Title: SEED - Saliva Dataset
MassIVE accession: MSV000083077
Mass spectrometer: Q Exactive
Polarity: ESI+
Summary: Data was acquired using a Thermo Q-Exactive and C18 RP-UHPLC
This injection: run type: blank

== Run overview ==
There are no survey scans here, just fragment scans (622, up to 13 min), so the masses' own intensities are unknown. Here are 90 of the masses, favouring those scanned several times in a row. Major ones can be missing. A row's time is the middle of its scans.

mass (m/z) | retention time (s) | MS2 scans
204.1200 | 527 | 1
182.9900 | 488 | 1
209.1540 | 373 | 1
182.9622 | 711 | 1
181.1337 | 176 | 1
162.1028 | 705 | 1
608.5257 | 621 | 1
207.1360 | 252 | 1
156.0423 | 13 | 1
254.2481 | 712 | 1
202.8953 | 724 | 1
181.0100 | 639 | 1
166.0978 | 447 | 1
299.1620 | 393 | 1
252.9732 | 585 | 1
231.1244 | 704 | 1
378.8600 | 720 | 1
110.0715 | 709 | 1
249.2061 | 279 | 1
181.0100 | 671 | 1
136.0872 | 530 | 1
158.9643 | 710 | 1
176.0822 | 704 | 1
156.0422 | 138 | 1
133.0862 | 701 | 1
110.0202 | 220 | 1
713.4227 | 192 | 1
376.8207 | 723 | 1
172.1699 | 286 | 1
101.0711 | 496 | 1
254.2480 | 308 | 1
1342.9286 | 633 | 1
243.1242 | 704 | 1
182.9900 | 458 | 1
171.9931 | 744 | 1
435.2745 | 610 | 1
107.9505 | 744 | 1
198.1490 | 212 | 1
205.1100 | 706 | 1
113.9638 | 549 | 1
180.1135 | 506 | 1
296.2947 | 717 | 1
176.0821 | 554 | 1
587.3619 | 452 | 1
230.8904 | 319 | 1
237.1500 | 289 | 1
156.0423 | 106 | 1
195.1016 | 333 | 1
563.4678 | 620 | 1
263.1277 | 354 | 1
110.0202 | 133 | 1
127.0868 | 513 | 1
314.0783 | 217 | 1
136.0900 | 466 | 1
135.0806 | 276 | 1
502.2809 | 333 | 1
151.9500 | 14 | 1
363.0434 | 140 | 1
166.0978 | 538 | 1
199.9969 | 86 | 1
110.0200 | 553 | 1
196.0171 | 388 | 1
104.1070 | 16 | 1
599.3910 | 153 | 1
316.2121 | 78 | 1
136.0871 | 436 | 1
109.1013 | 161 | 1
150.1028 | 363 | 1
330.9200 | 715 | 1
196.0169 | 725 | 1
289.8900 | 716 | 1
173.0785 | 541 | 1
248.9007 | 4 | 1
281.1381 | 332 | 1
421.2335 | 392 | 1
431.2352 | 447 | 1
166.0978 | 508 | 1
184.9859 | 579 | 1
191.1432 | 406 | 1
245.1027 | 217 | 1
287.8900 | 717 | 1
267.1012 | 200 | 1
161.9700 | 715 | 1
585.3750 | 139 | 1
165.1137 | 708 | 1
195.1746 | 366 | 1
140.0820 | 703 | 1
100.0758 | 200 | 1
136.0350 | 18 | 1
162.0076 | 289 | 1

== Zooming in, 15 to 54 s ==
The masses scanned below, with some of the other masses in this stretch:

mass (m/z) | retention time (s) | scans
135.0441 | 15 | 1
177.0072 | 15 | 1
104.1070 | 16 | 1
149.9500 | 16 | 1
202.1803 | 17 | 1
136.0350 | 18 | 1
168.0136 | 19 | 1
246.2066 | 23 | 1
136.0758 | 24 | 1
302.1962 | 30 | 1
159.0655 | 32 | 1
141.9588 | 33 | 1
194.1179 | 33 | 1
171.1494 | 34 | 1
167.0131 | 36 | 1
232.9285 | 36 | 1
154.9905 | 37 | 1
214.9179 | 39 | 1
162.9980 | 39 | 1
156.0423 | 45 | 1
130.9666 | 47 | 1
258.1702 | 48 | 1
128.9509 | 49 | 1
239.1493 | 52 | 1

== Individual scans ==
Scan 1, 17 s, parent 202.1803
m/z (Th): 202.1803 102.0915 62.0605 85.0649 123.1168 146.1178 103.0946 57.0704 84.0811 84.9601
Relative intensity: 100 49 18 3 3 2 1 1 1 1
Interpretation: Likely 4-Hydroxy-1-(2-hydroxyethyl)-2,2,6,6-tetramethylpiperidine, CC1(C)CC(O)CC(C)(C)N1CCO (C11H23NO2, [M+H]+).
Structure candidates for C11H23NO2 [M+H]+, most likely first: 4-Hydroxy-1-(2-hydroxyethyl)-2,2,6,6-tetramethylpiperidine, CC1(C)CC(O)CC(C)(C)N1CCO 78%; 1-(2-hydroxyethyl)-2,2,5,6-tetramethylpiperidin-4-ol, CC1C(O)CC(C)(C)N(CCO)C1C 4%; 1-(2-hydroxyethyl)-2,2,5,5-tetramethylpiperidin-4-ol, CC1(C)CN(CCO)C(C)(C)CC1O 4%; not listed 14%
Peak formulas, by exact mass: 62.0605 C2H8NO+; 85.0649 C5H9O+; 102.0915 C5H12NO+; 123.1168 C9H15+; 202.1803 C11H24NO2+ (precursor)

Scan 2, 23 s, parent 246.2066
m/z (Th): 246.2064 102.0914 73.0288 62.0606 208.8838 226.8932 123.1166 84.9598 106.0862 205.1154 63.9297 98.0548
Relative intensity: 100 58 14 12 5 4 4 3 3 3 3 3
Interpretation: [M+H]+ of C13H27NO3; best candidate, uncertain: CC1(C)CC(OCCO)CC(C)(C)N1CCO.
Structure candidates for C13H27NO3 [M+H]+, most likely first: CC1(C)CC(OCCO)CC(C)(C)N1CCO 70%; 1,3-bis(2-hydroxyethyl)-2,2,6,6-tetramethylpiperidin-4-ol, CC1(C)CC(O)C(CCO)C(C)(C)N1CCO 3%; not listed 27%
Peak formulas, by exact mass: 62.0606 C2H8NO+; 73.0288 C3H5O2+; 102.0914 C5H12NO+; 106.0862 C4H12NO2+; 123.1166 C9H15+; 246.2064 C13H28NO3+ (precursor)

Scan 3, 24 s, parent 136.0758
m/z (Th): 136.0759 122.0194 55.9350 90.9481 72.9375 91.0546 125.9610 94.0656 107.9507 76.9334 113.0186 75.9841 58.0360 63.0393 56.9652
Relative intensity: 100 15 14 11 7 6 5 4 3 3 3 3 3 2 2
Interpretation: Ion formula C8H10NO+; adduct and structure open.

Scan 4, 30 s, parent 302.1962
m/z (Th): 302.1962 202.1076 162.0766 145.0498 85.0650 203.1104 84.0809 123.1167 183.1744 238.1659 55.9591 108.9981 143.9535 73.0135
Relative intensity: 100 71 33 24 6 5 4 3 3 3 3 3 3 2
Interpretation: Likely CC1(C)CC(O)CC(C)(C)N1CCOC(=O)CCC(=O)O (C15H27NO5, [M+H]+).
Structure candidates for C15H27NO5 [M+H]+, most likely first: CC1(C)CC(O)CC(C)(C)N1CCOC(=O)CCC(=O)O 72%; not listed 28%
Peak formulas, by exact mass: 84.0809 C5H10N+ tetrahydropyridinium (piperidine type); 85.0650 C5H9O+; 123.1167 C9H15+; 145.0498 C6H9O4+ (piece *CCOC(=O)CCC(=O)O); 162.0766 C6H12NO4+; 202.1076 C9H16NO4+; 302.1962 C15H28NO5+ (precursor)

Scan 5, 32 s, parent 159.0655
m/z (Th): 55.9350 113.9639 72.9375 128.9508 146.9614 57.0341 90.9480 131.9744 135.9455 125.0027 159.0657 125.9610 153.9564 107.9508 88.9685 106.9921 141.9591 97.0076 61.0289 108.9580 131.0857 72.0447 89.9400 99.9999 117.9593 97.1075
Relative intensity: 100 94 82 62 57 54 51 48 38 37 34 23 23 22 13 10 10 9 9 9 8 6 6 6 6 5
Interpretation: Tentative composition C7H11O4+. This scan alone may not settle the call. Some main peaks are unassigned, so the spectrum may be mixed.

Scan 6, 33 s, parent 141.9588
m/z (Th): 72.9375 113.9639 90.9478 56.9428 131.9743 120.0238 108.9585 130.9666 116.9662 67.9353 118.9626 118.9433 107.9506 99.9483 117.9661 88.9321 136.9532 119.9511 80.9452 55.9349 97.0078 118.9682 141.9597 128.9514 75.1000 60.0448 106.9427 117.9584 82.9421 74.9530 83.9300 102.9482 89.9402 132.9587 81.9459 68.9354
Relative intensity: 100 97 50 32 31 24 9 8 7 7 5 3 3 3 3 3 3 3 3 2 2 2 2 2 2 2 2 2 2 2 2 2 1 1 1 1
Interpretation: Likely inorganic or metal-containing ion.

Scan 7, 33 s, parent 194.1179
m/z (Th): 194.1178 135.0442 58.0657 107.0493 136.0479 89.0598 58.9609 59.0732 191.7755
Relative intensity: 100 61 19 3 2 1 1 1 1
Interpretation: [M]+ of C11H16NO2; best candidate, uncertain: (4-carboxyphenyl)methyl-trimethylazanium, C[N+](C)(C)Cc1ccc(C(=O)O)cc1.
Structure candidates for C11H16NO2 [M]+, most likely first: (4-carboxyphenyl)methyl-trimethylazanium, C[N+](C)(C)Cc1ccc(C(=O)O)cc1 58%; (3-carboxyphenyl)methyl-trimethylazanium, C[N+](C)(C)Cc1cccc(C(=O)O)c1 6%; not listed 36%
Peak formulas, by exact mass: 58.0657 C3H8N+; 107.0493 C7H7O+ (C4H9NO lost); 135.0442 C8H7O2+ (C3H9N lost); 194.1178 C11H16NO2+ (precursor)

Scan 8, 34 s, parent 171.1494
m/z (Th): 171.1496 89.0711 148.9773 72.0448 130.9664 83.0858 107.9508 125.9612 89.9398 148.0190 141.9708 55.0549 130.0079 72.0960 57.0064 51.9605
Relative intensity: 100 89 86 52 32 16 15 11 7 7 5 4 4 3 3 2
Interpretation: [M+H]+ of C9H18N2O; best candidate, uncertain: 3-Cyclohexyl-1,1-dimethylurea, CN(C)C(=O)NC1CCCCC1.
Structure candidates for C9H18N2O [M+H]+, most likely first: 3-Cyclohexyl-1,1-dimethylurea, CN(C)C(=O)NC1CCCCC1 60%; not listed 40%
Peak formulas, by exact mass: 55.0549 C4H7+; 72.0448 C3H6NO+ (C6H13N lost); 83.0858 C6H11+ (C3H8N2O lost); 89.0711 C3H9N2O+ (C6H10 lost); 171.1496 C9H19N2O+ (precursor)

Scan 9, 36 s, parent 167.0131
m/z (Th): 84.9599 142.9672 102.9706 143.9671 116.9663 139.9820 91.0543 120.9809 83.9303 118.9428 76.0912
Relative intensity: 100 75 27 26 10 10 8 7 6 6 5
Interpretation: Likely inorganic or metal-containing ion. This scan alone may not settle the call.

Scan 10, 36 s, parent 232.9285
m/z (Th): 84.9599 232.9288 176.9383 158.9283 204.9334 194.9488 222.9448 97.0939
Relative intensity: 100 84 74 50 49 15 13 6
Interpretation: Likely inorganic or metal-containing ion.

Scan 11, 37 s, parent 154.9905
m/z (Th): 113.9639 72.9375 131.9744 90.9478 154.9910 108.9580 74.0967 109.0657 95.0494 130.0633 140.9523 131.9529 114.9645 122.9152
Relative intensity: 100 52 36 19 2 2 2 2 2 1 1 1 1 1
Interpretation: Likely inorganic or metal-containing ion.

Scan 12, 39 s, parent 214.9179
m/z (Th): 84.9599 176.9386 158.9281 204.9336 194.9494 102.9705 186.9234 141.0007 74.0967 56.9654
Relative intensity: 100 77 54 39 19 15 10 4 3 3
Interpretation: Likely inorganic or metal-containing ion.

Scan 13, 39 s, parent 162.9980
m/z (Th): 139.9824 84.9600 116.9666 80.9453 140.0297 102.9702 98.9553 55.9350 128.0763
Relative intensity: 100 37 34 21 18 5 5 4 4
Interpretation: Likely inorganic or metal-containing ion.

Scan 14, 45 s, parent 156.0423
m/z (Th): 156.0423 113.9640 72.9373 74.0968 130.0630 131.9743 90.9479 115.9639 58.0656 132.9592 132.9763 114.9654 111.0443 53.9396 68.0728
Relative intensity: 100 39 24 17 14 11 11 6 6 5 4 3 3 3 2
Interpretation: Ion formula C8H7NNaO+; adduct and structure open. Another ion of the same compound would help confirm this.

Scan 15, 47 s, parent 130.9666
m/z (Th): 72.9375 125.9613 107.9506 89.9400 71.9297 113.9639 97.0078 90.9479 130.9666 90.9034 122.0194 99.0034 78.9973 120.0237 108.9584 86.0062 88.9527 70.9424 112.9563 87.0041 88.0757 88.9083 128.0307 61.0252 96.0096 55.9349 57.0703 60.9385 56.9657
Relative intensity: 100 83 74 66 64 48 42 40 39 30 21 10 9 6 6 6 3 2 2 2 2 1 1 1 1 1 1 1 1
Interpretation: Probably not a sample metabolite as such: iron adduct ion, FeC2H5NO2+.

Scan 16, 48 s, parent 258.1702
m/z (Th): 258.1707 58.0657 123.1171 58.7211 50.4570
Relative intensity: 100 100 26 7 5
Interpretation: Tentative composition C13H24NO4+.
Peak formulas, by exact mass: 58.0657 C3H8N+; 123.1171 C9H15+; 258.1707 C13H24NO4+ (precursor)

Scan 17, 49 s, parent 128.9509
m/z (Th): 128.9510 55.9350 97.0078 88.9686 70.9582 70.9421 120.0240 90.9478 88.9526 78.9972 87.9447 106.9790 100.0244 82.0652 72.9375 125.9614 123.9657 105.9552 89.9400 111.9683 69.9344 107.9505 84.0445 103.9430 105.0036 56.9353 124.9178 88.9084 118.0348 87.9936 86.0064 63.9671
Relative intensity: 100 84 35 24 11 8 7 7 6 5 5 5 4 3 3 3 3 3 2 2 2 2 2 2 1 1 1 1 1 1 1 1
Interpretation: Likely inorganic or metal-containing ion.

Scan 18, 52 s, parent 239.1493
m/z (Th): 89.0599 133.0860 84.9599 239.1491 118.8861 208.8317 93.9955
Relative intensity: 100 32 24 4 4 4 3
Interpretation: [M+H]+ of C10H22O6; best candidate, uncertain: pentaethylene glycol, OCCOCCOCCOCCOCCO.
Structure candidates for C10H22O6 [M+H]+, most likely first: pentaethylene glycol, OCCOCCOCCOCCOCCO 59%; not listed 41%
Peak formulas, by exact mass: 89.0599 C4H9O2+; 133.0860 C6H13O3+; 239.1491 C10H23O6+ (precursor)

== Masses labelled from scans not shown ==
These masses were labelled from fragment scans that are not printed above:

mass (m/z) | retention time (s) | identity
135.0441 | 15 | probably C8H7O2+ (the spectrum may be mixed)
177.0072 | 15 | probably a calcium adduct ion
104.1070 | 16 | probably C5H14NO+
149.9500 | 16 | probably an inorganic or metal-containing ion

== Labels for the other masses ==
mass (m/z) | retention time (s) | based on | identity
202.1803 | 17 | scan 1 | likely 4-Hydroxy-1-(2-hydroxyethyl)-2,2,6,6-tetramethylpiperidine, C11H23NO2 [M+H]+, usually a lab contaminant
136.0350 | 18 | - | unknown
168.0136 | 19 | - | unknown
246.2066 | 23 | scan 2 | tentatively CC1(C)CC(OCCO)CC(C)(C)N1CCO, C13H27NO3 [M+H]+, usually a lab contaminant
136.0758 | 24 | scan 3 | probably C8H10NO+
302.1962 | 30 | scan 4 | likely CC1(C)CC(O)CC(C)(C)N1CCOC(=O)CCC(=O)O, C15H27NO5 [M+H]+, usually a lab contaminant
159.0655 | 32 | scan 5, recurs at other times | tentatively C7H11O4+ (the spectrum may be mixed) (perhaps background, or a peak's tail)
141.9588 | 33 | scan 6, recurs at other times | probably an inorganic or metal-containing ion (perhaps background, or a peak's tail)
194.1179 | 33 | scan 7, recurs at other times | tentatively (4-carboxyphenyl)methyl-trimethylazanium, C11H16NO2 [M]+, usually a lab contaminant (perhaps background, or a peak's tail)
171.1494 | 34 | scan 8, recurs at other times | tentatively 3-Cyclohexyl-1,1-dimethylurea, C9H18N2O [M+H]+ (perhaps background, or a peak's tail)
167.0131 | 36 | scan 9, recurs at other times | probably an inorganic or metal-containing ion (perhaps background, or a peak's tail)
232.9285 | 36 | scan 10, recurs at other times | probably an inorganic or metal-containing ion (perhaps background, or a peak's tail)
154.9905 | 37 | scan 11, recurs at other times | probably an inorganic or metal-containing ion (perhaps background, or a peak's tail)
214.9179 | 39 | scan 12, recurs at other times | probably an inorganic or metal-containing ion (perhaps background, or a peak's tail)
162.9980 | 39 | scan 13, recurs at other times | probably an inorganic or metal-containing ion (perhaps background, or a peak's tail)
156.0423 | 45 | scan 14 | probably C8H7NNaO+
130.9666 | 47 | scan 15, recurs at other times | probably an iron adduct ion (perhaps background, or a peak's tail)
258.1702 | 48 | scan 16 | tentatively C13H24NO4+
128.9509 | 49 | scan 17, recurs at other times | probably an inorganic or metal-containing ion (perhaps background, or a peak's tail)
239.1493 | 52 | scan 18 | tentatively pentaethylene glycol, C10H22O6 [M+H]+, usually a lab contaminant